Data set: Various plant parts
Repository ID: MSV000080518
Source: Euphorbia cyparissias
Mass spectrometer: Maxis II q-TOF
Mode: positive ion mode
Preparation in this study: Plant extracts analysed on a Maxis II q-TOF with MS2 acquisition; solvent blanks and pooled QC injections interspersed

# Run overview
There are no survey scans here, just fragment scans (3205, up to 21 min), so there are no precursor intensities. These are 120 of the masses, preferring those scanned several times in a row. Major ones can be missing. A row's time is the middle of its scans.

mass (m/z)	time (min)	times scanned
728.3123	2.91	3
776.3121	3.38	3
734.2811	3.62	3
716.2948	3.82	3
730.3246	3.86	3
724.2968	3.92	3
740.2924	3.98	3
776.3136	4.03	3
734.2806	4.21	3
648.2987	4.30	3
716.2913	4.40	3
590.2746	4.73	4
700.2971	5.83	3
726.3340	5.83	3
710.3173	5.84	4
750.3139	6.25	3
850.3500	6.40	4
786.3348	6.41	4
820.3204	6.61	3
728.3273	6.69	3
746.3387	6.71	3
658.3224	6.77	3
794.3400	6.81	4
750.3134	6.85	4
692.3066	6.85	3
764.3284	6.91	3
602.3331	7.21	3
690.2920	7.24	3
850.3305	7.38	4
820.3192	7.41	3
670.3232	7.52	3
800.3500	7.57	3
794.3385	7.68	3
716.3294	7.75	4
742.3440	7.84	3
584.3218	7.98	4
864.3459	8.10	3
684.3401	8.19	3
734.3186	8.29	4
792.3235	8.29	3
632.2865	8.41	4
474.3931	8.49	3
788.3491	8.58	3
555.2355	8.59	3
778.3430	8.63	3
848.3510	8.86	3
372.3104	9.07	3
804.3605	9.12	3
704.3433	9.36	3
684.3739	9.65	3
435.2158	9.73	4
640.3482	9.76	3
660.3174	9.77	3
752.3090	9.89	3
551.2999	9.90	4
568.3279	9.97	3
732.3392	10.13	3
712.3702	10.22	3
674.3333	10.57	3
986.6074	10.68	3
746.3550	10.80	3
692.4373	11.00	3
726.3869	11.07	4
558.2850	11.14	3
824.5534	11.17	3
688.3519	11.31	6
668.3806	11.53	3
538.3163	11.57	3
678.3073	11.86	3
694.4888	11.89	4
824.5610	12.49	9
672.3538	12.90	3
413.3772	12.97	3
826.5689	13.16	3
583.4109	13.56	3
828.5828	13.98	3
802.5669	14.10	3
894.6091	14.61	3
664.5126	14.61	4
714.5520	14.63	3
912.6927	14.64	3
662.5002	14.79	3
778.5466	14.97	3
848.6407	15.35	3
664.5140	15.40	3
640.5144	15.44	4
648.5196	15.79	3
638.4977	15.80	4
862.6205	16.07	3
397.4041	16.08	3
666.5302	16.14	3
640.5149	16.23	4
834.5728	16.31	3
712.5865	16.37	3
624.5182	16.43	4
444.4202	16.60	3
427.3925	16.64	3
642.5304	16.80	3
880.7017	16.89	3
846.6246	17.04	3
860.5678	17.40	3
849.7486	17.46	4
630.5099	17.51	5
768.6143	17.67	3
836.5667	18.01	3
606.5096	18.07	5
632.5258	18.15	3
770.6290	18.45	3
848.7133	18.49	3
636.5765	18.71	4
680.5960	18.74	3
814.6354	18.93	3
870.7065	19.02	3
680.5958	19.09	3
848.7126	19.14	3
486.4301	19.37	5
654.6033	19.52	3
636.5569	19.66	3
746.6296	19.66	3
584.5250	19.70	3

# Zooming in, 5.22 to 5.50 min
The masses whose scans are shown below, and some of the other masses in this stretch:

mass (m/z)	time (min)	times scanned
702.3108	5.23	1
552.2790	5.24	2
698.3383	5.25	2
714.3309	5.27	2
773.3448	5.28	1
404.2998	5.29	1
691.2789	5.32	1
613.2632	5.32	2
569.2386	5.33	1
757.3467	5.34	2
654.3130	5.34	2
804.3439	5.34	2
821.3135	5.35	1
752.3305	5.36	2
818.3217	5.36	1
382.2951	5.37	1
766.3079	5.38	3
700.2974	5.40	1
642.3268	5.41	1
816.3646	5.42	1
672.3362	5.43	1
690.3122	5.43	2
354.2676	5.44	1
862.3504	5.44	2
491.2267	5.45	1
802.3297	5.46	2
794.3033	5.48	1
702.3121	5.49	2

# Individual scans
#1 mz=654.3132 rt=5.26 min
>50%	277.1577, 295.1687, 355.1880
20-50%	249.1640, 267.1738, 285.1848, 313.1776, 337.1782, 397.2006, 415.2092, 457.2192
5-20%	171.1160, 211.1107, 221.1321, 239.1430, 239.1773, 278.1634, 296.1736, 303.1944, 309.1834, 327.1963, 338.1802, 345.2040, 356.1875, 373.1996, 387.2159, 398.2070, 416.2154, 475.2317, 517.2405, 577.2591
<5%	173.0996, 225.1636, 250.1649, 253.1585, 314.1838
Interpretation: Ion C32H48NO13+, likely [M+NH4]+ of C32H44O13; structure open.
Annotated peaks:
- 171.1160 = C13H15+
- 211.1107 = C15H15O+
- 221.1321 = C17H17+
- 225.1636 = C17H21+
- 239.1430 = C17H19O+
- 249.1640 = C19H21+
- 253.1585 = C18H21O+
- 267.1738 = C19H23O+
- 277.1577 = C20H21O+
- 285.1848 = C19H25O2+
- 295.1687 = C20H23O2+
- 303.1944 = C19H27O3+
- 309.1834 = C21H25O2+
- 313.1776 = C20H25O3+
- 327.1963 = C21H27O3+
- 337.1782 = C22H25O3+
- 345.2040 = C21H29O4+
- 355.1880 = C22H27O4+
- 356.1875 = C21H26NO4+
- 373.1996 = C22H29O5+
- 387.2159 = C23H31O5+
- 397.2006 = C24H29O5+
- 415.2092 = C24H31O6+
- 457.2192 = C26H33O7+
- 475.2317 = C26H35O8+
- 517.2405 = C28H37O9+

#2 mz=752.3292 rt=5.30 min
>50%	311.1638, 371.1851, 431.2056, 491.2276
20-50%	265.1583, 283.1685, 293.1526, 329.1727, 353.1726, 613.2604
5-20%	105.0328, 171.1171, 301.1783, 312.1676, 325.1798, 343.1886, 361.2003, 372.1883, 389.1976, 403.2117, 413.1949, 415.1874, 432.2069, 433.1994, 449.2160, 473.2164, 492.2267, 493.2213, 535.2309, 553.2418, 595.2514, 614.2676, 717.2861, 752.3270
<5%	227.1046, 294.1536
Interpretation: Ion C40H50NO13+, likely [M+NH4]+ of C40H46O13; structure open.
Annotated peaks:
- 105.0328 = C7H5O+
- 171.1171 = C13H15+
- 265.1583 = C19H21O+
- 283.1685 = C19H23O2+
- 293.1526 = C20H21O2+
- 301.1783 = C19H25O3+
- 311.1638 = C20H23O3+
- 325.1798 = C21H25O3+
- 329.1727 = C20H25O4+
- 343.1886 = C21H27O4+
- 353.1726 = C22H25O4+
- 361.2003 = C21H29O5+
- 371.1851 = C22H27O5+
- 389.1976 = C22H29O6+
- 403.2117 = C23H31O6+
- 413.1949 = C24H29O6+
- 415.1874 = C27H27O4+
- 431.2056 = C24H31O7+
- 433.1994 = C27H29O5+
- 449.2160 = C24H33O8+
- 473.2164 = C26H33O8+
- 491.2276 = C26H35O9+
- 492.2267 = C33H32O4+•
- 493.2213 = C29H33O7+
- 535.2309 = C31H35O8+
- 553.2418 = C31H37O9+
- 595.2514 = C33H39O10+
- 613.2604 = C33H41O11+
- 717.2861 = C40H45O12+ (H2O + NH3 lost)
- 752.3270 = precursor

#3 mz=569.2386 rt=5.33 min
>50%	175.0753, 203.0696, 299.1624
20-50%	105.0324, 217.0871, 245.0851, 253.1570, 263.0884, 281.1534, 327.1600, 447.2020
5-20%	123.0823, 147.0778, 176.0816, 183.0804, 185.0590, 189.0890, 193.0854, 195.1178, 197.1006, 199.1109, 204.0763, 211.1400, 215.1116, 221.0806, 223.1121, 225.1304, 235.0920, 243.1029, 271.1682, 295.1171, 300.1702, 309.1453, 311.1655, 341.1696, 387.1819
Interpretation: Best ion formula, uncertain: C31H37O10+.
Annotated peaks:
- 105.0324 = C7H5O+
- 175.0753 = C11H11O2+
- 183.0804 = C13H11O+
- 185.0590 = C12H9O2+
- 193.0854 = C11H13O3+
- 195.1178 = C15H15+
- 197.1006 = C7H17O6+
- 199.1109 = C14H15O+
- 203.0696 = C12H11O3+
- 217.0871 = C13H13O3+
- 221.0806 = C12H13O4+
- 223.1121 = C16H15O+
- 243.1029 = C15H15O3+
- 245.0851 = C7H17O9+
- 253.1570 = C18H21O+
- 271.1682 = C18H23O2+
- 281.1534 = C19H21O2+
- 295.1171 = C15H19O6+
- 299.1624 = C19H23O3+
- 300.1702 = C19H24O3+•
- 311.1655 = C20H23O3+
- 327.1600 = C20H23O4+
- 387.1819 = C22H27O6+
- 447.2020 = C24H31O8+
Chance of each structure for C31H36O10 [M+H]+:
- 0.19 staminol D, C=CC1C(OC(=O)c2ccccc2)C2C3(C)C=C(OC(C)=O)C(=O)C(C)(C)C3CC(OC(C)=O)C2(O)C(=O)C1(C)O
- 0.07 CC(=O)OC1C(=O)C2(C)C=CC3OCC3(OC(C)=O)C2C(OC(=O)c2ccccc2)C2(O)CC(O)C(C)=C1C2(C)C
- 0.74 none of these

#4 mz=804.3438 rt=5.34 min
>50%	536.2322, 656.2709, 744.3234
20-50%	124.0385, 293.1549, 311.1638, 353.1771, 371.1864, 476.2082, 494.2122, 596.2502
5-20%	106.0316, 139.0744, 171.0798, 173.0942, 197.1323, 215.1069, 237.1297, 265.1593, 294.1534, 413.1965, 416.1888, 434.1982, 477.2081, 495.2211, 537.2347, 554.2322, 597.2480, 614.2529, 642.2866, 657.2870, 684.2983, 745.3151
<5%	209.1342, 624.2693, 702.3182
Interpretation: Ion C40H54NO16+, likely [M+H]+ of C40H53NO16; structure open.
Annotated peaks:
- 124.0385 = C6H6NO2+
- 139.0744 = C8H11O2+
- 171.0798 = C12H11O+
- 197.1323 = C15H17+
- 215.1069 = C14H15O2+
- 265.1593 = C19H21O+
- 293.1549 = C20H21O2+
- 294.1534 = C12H24NO7+
- 311.1638 = C20H23O3+
- 371.1864 = C22H27O5+
- 413.1965 = C24H29O6+
- 434.1982 = C26H28NO5+
- 476.2082 = C28H30NO6+
- 477.2081 = C25H33O9+
- 494.2122 = C25H34O10+•
- 495.2211 = C25H35O10+
- 536.2322 = C23H38NO13+
- 554.2322 = C27H38O12+•
- 624.2693 = C30H42NO13+
- 656.2709 = C34H42NO12+
- 657.2870 = C35H45O12+
- 684.2983 = C36H46NO12+
- 744.3234 = C38H50NO14+ (C2H4O2 lost)

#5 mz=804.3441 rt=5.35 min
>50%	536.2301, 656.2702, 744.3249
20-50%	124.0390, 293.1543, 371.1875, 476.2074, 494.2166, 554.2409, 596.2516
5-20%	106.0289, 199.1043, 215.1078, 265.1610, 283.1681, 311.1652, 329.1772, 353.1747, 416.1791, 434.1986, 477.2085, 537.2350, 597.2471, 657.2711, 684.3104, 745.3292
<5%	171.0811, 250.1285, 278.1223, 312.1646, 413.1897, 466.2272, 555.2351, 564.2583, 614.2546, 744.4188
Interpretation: Ion C40H54NO16+, likely [M+H]+ of C40H53NO16; structure open.
Annotated peaks:
- 106.0289 = C6H4NO+
- 124.0390 = C6H6NO2+
- 215.1078 = C14H15O2+
- 278.1223 = C11H20NO7+
- 283.1681 = C19H23O2+
- 293.1543 = C20H21O2+
- 311.1652 = C20H23O3+
- 312.1646 = C12H26NO8+
- 353.1747 = C22H25O4+
- 413.1897 = C31H25O+
- 416.1791 = C15H30NO12+
- 476.2074 = C28H30NO6+
- 494.2166 = C28H32NO7+
- 564.2583 = C32H38NO8+
- 656.2702 = C34H42NO12+
- 744.3249 = C38H50NO14+ (C2H4O2 lost)

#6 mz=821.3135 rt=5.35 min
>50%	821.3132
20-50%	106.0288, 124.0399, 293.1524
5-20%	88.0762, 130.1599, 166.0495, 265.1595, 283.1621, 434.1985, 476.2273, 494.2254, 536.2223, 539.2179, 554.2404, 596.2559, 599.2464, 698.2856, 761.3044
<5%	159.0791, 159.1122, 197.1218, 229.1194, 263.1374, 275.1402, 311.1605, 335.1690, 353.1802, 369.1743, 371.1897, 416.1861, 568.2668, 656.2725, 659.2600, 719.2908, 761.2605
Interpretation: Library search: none. No formula scored well. Neutral losses: C6H10O5 to 659.2600. Fragments with one fitting formula: 130.1599 C8H20N+, 124.0399 C6H6NO2+, 88.0762 C4H10NO+.

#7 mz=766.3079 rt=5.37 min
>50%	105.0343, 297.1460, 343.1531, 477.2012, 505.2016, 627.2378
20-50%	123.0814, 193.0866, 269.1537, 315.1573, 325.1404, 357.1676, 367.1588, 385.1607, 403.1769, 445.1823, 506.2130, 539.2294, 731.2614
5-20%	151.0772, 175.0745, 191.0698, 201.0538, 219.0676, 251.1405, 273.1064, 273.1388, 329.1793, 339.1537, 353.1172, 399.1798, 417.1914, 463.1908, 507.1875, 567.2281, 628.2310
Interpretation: Ion formula C40H48NO14+; adduct and structure open.
Annotated peaks:
- 105.0343 = C7H5O+
- 123.0814 = C8H11O+
- 175.0745 = C11H11O2+
- 191.0698 = C11H11O3+
- 193.0866 = C11H13O3+
- 201.0538 = C12H9O3+
- 219.0676 = C15H9NO+•
- 269.1537 = C18H21O2+
- 315.1573 = C19H23O4+
- 329.1793 = C13H29O9+
- 343.1531 = C20H23O5+
- 353.1172 = C24H17O3+
- 357.1676 = C21H25O5+
- 367.1588 = C15H27O10+
- 385.1607 = C29H21O+
- 399.1798 = C23H27O6+
- 403.1769 = C22H27O7+
- 417.1914 = C23H29O7+
- 445.1823 = C24H29O8+
- 463.1908 = C31H27O4+
- 477.2012 = C24H31NO9+•
- 506.2130 = C26H34O10+•
- 507.1875 = C25H31O11+
- 628.2310 = C36H36O10+•

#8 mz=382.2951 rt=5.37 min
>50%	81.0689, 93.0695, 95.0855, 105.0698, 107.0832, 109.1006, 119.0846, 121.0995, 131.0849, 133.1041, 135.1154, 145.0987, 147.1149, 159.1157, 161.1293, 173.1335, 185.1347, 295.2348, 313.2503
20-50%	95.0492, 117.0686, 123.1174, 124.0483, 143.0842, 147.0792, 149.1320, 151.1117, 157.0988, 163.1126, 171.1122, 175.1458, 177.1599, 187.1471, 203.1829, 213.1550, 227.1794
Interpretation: Ion C22H40NO4+, likely [M+NH4]+ of C22H36O4; structure open.

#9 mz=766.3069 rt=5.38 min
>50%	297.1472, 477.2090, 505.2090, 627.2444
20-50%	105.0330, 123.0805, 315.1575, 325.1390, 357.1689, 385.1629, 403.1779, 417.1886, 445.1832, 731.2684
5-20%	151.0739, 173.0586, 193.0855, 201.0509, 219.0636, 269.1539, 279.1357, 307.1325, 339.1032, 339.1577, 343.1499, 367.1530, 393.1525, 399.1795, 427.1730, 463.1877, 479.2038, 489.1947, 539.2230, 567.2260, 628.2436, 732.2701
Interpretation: Ion formula C40H48NO14+; adduct and structure open.
Annotated peaks:
- 105.0330 = C7H5O+
- 123.0805 = C8H11O+
- 173.0586 = C11H9O2+
- 193.0855 = C11H13O3+
- 219.0636 = C12H11O4+
- 269.1539 = C18H21O2+
- 279.1357 = C19H19O2+
- 297.1472 = C19H21O3+
- 307.1325 = C20H19O3+
- 315.1575 = C19H23O4+
- 339.1032 = C23H15O3+
- 339.1577 = C21H23O4+
- 343.1499 = C27H19+
- 357.1689 = C21H25O5+
- 367.1530 = C22H23O5+
- 385.1629 = C22H25O6+
- 393.1525 = C20H25O8+
- 399.1795 = C23H27O6+
- 417.1886 = C23H29O7+
- 427.1730 = C24H27O7+
- 445.1832 = C24H29O8+
- 463.1877 = C31H27O4+
- 479.2038 = C28H31O7+
- 505.2090 = C26H33O10+
- 539.2230 = C37H31O4+
- 627.2444 = C33H39O12+
- 628.2436 = C32H38NO12+
- 731.2684 = C40H43O13+ (H2O + NH3 lost)

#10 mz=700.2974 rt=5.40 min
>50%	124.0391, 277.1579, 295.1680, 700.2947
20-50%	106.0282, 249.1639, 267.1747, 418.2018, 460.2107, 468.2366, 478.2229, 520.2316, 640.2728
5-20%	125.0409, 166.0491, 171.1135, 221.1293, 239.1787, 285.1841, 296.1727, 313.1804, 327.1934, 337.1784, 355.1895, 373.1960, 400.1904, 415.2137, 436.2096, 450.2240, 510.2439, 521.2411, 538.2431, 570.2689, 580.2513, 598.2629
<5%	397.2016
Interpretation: Best ion formula, uncertain: C36H46NO13+.
Annotated peaks:
- 106.0282 = C6H4NO+
- 124.0391 = C6H6NO2+
- 166.0491 = C8H8NO3+
- 239.1787 = C18H23+
- 249.1639 = C19H21+
- 267.1747 = C19H23O+
- 277.1579 = C20H21O+
- 285.1841 = C19H25O2+
- 295.1680 = C20H23O2+
- 313.1804 = C20H25O3+
- 327.1934 = C21H27O3+
- 337.1784 = C22H25O3+
- 355.1895 = C22H27O4+
- 373.1960 = C29H25+
- 397.2016 = C24H29O5+
- 400.1904 = C26H26NO3+
- 415.2137 = C24H31O6+
- 418.2018 = C26H28NO4+
- 460.2107 = C28H30NO5+
- 468.2366 = C27H34NO6+
- 478.2229 = C28H32NO6+
- 520.2316 = C30H34NO7+
- 538.2431 = C30H36NO8+
- 570.2689 = C31H40NO9+
- 598.2629 = C32H40NO10+
- 640.2728 = C34H42NO11+ (C2H4O2 lost)
- 700.2947 = precursor

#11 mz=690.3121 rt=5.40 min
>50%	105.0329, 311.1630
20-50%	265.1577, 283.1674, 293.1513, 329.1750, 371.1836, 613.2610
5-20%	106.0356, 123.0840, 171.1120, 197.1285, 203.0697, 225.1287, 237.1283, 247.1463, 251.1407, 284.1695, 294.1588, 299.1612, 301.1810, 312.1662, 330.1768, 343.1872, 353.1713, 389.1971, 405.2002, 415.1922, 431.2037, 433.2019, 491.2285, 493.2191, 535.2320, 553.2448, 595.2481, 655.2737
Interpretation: Ion C35H48NO13+, likely [M+NH4]+ of C35H44O13; structure open.
Annotated peaks:
- 105.0329 = C7H5O+
- 203.0697 = C12H11O3+
- 225.1287 = C16H17O+
- 237.1283 = C17H17O+
- 247.1463 = C19H19+
- 265.1577 = C19H21O+
- 283.1674 = C19H23O2+
- 293.1513 = C20H21O2+
- 301.1810 = C19H25O3+
- 311.1630 = C20H23O3+
- 329.1750 = C20H25O4+
- 371.1836 = C22H27O5+
- 389.1971 = C22H29O6+
- 431.2037 = C24H31O7+
- 433.2019 = C27H29O5+
- 491.2285 = C26H35O9+
- 493.2191 = C29H33O7+
- 553.2448 = C31H37O9+
- 613.2610 = C33H41O11+ (C2H7NO2 lost)
- 655.2737 = C35H43O12+ (H2O + NH3 lost)

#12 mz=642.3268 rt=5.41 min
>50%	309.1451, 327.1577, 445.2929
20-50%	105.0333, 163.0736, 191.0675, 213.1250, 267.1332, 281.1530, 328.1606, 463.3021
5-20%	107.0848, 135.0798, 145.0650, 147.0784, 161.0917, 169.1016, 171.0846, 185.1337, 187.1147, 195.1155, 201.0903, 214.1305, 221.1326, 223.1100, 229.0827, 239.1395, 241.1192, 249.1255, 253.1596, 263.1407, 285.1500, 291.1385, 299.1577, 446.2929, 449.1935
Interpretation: Ion formula C35H48NO10+; adduct and structure open. Class: Prenol lipids.
Annotated peaks:
- 105.0333 = C7H5O+
- 107.0848 = C8H11+
- 135.0798 = C9H11O+
- 145.0650 = C10H9O+
- 169.1016 = C13H13+
- 185.1337 = C14H17+
- 195.1155 = C15H15+
- 201.0903 = C13H13O2+
- 221.1326 = C17H17+
- 223.1100 = C16H15O+
- 249.1255 = C18H17O+
- 253.1596 = C18H21O+
- 281.1530 = C19H21O2+
- 285.1500 = C18H21O3+
- 291.1385 = C20H19O2+
- 327.1577 = C20H23O4+
- 445.2929 = C27H41O5+
- 446.2929 = C26H40NO5+
- 449.1935 = C27H29O6+

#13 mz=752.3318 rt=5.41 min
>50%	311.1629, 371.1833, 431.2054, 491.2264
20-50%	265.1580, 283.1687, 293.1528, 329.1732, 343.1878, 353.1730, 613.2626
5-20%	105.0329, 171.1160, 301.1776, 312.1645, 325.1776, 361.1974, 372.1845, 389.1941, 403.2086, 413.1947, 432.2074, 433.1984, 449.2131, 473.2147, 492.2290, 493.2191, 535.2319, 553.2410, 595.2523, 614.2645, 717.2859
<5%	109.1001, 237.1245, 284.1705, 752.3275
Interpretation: Ion C40H50NO13+, likely [M+NH4]+ of C40H46O13; structure open.
Annotated peaks:
- 105.0329 = C7H5O+
- 109.1001 = C8H13+
- 171.1160 = C13H15+
- 265.1580 = C19H21O+
- 283.1687 = C19H23O2+
- 293.1528 = C20H21O2+
- 301.1776 = C19H25O3+
- 311.1629 = C20H23O3+
- 325.1776 = C21H25O3+
- 329.1732 = C20H25O4+
- 343.1878 = C21H27O4+
- 353.1730 = C22H25O4+
- 361.1974 = C28H25+
- 371.1833 = C22H27O5+
- 389.1941 = C22H29O6+
- 413.1947 = C24H29O6+
- 431.2054 = C24H31O7+
- 433.1984 = C27H29O5+
- 449.2131 = C31H29O3+
- 473.2147 = C26H33O8+
- 491.2264 = C26H35O9+
- 493.2191 = C29H33O7+
- 535.2319 = C31H35O8+
- 553.2410 = C31H37O9+
- 595.2523 = C33H39O10+
- 613.2626 = C33H41O11+
- 717.2859 = C40H45O12+ (H2O + NH3 lost)
- 752.3275 = precursor

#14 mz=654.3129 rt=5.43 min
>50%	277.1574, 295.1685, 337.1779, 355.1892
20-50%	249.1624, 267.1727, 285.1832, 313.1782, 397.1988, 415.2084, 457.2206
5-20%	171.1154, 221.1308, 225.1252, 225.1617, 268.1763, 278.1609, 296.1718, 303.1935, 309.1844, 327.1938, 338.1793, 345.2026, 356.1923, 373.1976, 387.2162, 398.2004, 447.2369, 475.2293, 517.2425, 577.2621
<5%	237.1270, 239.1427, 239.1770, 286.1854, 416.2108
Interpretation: Ion C32H48NO13+, likely [M+NH4]+ of C32H44O13; structure open.
Annotated peaks:
- 221.1308 = C17H17+
- 237.1270 = C17H17O+
- 239.1427 = C17H19O+
- 249.1624 = C19H21+
- 267.1727 = C19H23O+
- 277.1574 = C20H21O+
- 285.1832 = C19H25O2+
- 295.1685 = C20H23O2+
- 303.1935 = C19H27O3+
- 309.1844 = C21H25O2+
- 313.1782 = C20H25O3+
- 327.1938 = C21H27O3+
- 337.1779 = C22H25O3+
- 355.1892 = C22H27O4+
- 387.2162 = C23H31O5+
- 397.1988 = C24H29O5+
- 415.2084 = C24H31O6+
- 447.2369 = C25H35O7+
- 457.2206 = C26H33O7+
- 475.2293 = C26H35O8+
- 517.2425 = C28H37O9+
- 577.2621 = C30H41O11+ (C2H7NO2 lost)

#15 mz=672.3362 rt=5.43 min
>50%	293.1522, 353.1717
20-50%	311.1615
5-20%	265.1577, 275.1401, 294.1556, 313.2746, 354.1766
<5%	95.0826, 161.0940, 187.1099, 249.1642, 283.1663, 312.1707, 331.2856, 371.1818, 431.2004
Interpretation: Best ion formula, uncertain: C36H50NO11+. This ion alone may not settle the call.

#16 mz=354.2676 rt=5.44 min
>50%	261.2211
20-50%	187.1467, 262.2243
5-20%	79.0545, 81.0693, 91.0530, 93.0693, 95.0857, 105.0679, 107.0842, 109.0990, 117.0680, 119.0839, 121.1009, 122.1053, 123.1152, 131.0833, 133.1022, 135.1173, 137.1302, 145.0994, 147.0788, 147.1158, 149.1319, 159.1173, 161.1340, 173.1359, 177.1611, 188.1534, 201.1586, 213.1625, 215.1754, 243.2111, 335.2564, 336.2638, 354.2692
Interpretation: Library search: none. No formula scored well. Fragments with one fitting formula: 135.1173 C10H15+, 133.1022 C10H13+, 121.1009 C9H13+, 95.0857 C7H11+, 79.0545 C6H7+.

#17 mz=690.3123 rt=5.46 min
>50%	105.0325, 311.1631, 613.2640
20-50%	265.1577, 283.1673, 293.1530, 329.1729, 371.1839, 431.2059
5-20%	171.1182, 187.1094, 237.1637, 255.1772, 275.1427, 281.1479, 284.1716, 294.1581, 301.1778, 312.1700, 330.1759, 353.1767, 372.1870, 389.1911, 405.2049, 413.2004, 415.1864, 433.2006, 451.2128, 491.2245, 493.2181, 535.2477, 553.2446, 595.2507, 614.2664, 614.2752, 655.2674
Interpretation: Ion C35H48NO13+, likely [M+NH4]+ of C35H44O13; structure open.
Annotated peaks:
- 105.0325 = C7H5O+
- 171.1182 = C13H15+
- 237.1637 = C18H21+
- 265.1577 = C19H21O+
- 275.1427 = C20H19O+
- 283.1673 = C19H23O2+
- 293.1530 = C20H21O2+
- 301.1778 = C19H25O3+
- 311.1631 = C20H23O3+
- 312.1700 = C20H24O3+•
- 329.1729 = C20H25O4+
- 353.1767 = C22H25O4+
- 371.1839 = C22H27O5+
- 405.2049 = C26H29O4+
- 413.2004 = C17H33O11+
- 431.2059 = C24H31O7+
- 433.2006 = C27H29O5+
- 451.2128 = C27H31O6+
- 491.2245 = C26H35O9+
- 493.2181 = C21H35NO12+•
- 553.2446 = C31H37O9+
- 595.2507 = C33H39O10+
- 613.2640 = C33H41O11+ (C2H7NO2 lost)

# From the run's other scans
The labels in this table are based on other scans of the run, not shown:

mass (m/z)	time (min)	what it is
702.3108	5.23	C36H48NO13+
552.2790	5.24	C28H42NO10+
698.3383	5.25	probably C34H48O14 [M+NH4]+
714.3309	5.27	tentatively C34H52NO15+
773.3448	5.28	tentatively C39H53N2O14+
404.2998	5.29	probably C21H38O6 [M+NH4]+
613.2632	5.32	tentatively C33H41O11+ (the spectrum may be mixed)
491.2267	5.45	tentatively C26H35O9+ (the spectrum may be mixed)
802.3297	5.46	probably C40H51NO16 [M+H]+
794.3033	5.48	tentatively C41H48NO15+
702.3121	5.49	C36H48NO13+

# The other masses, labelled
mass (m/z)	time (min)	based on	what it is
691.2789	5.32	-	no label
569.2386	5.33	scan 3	tentatively C31H37O10+
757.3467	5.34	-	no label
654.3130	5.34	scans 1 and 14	probably C32H44O13 [M+NH4]+
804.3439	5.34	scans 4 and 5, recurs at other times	probably C40H53NO16 [M+H]+ (perhaps background, or a peak's tail)
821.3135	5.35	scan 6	no label
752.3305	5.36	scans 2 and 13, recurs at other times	probably C40H46O13 [M+NH4]+ (perhaps background, or a peak's tail)
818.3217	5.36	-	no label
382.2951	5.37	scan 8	probably C22H36O4 [M+NH4]+
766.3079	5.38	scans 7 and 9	C40H48NO14+
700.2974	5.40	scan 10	tentatively C36H46NO13+
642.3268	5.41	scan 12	C35H48NO10+
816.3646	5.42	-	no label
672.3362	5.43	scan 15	tentatively C36H50NO11+
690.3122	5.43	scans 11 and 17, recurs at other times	probably C35H44O13 [M+NH4]+ (perhaps background, or a peak's tail)
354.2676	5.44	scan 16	no label
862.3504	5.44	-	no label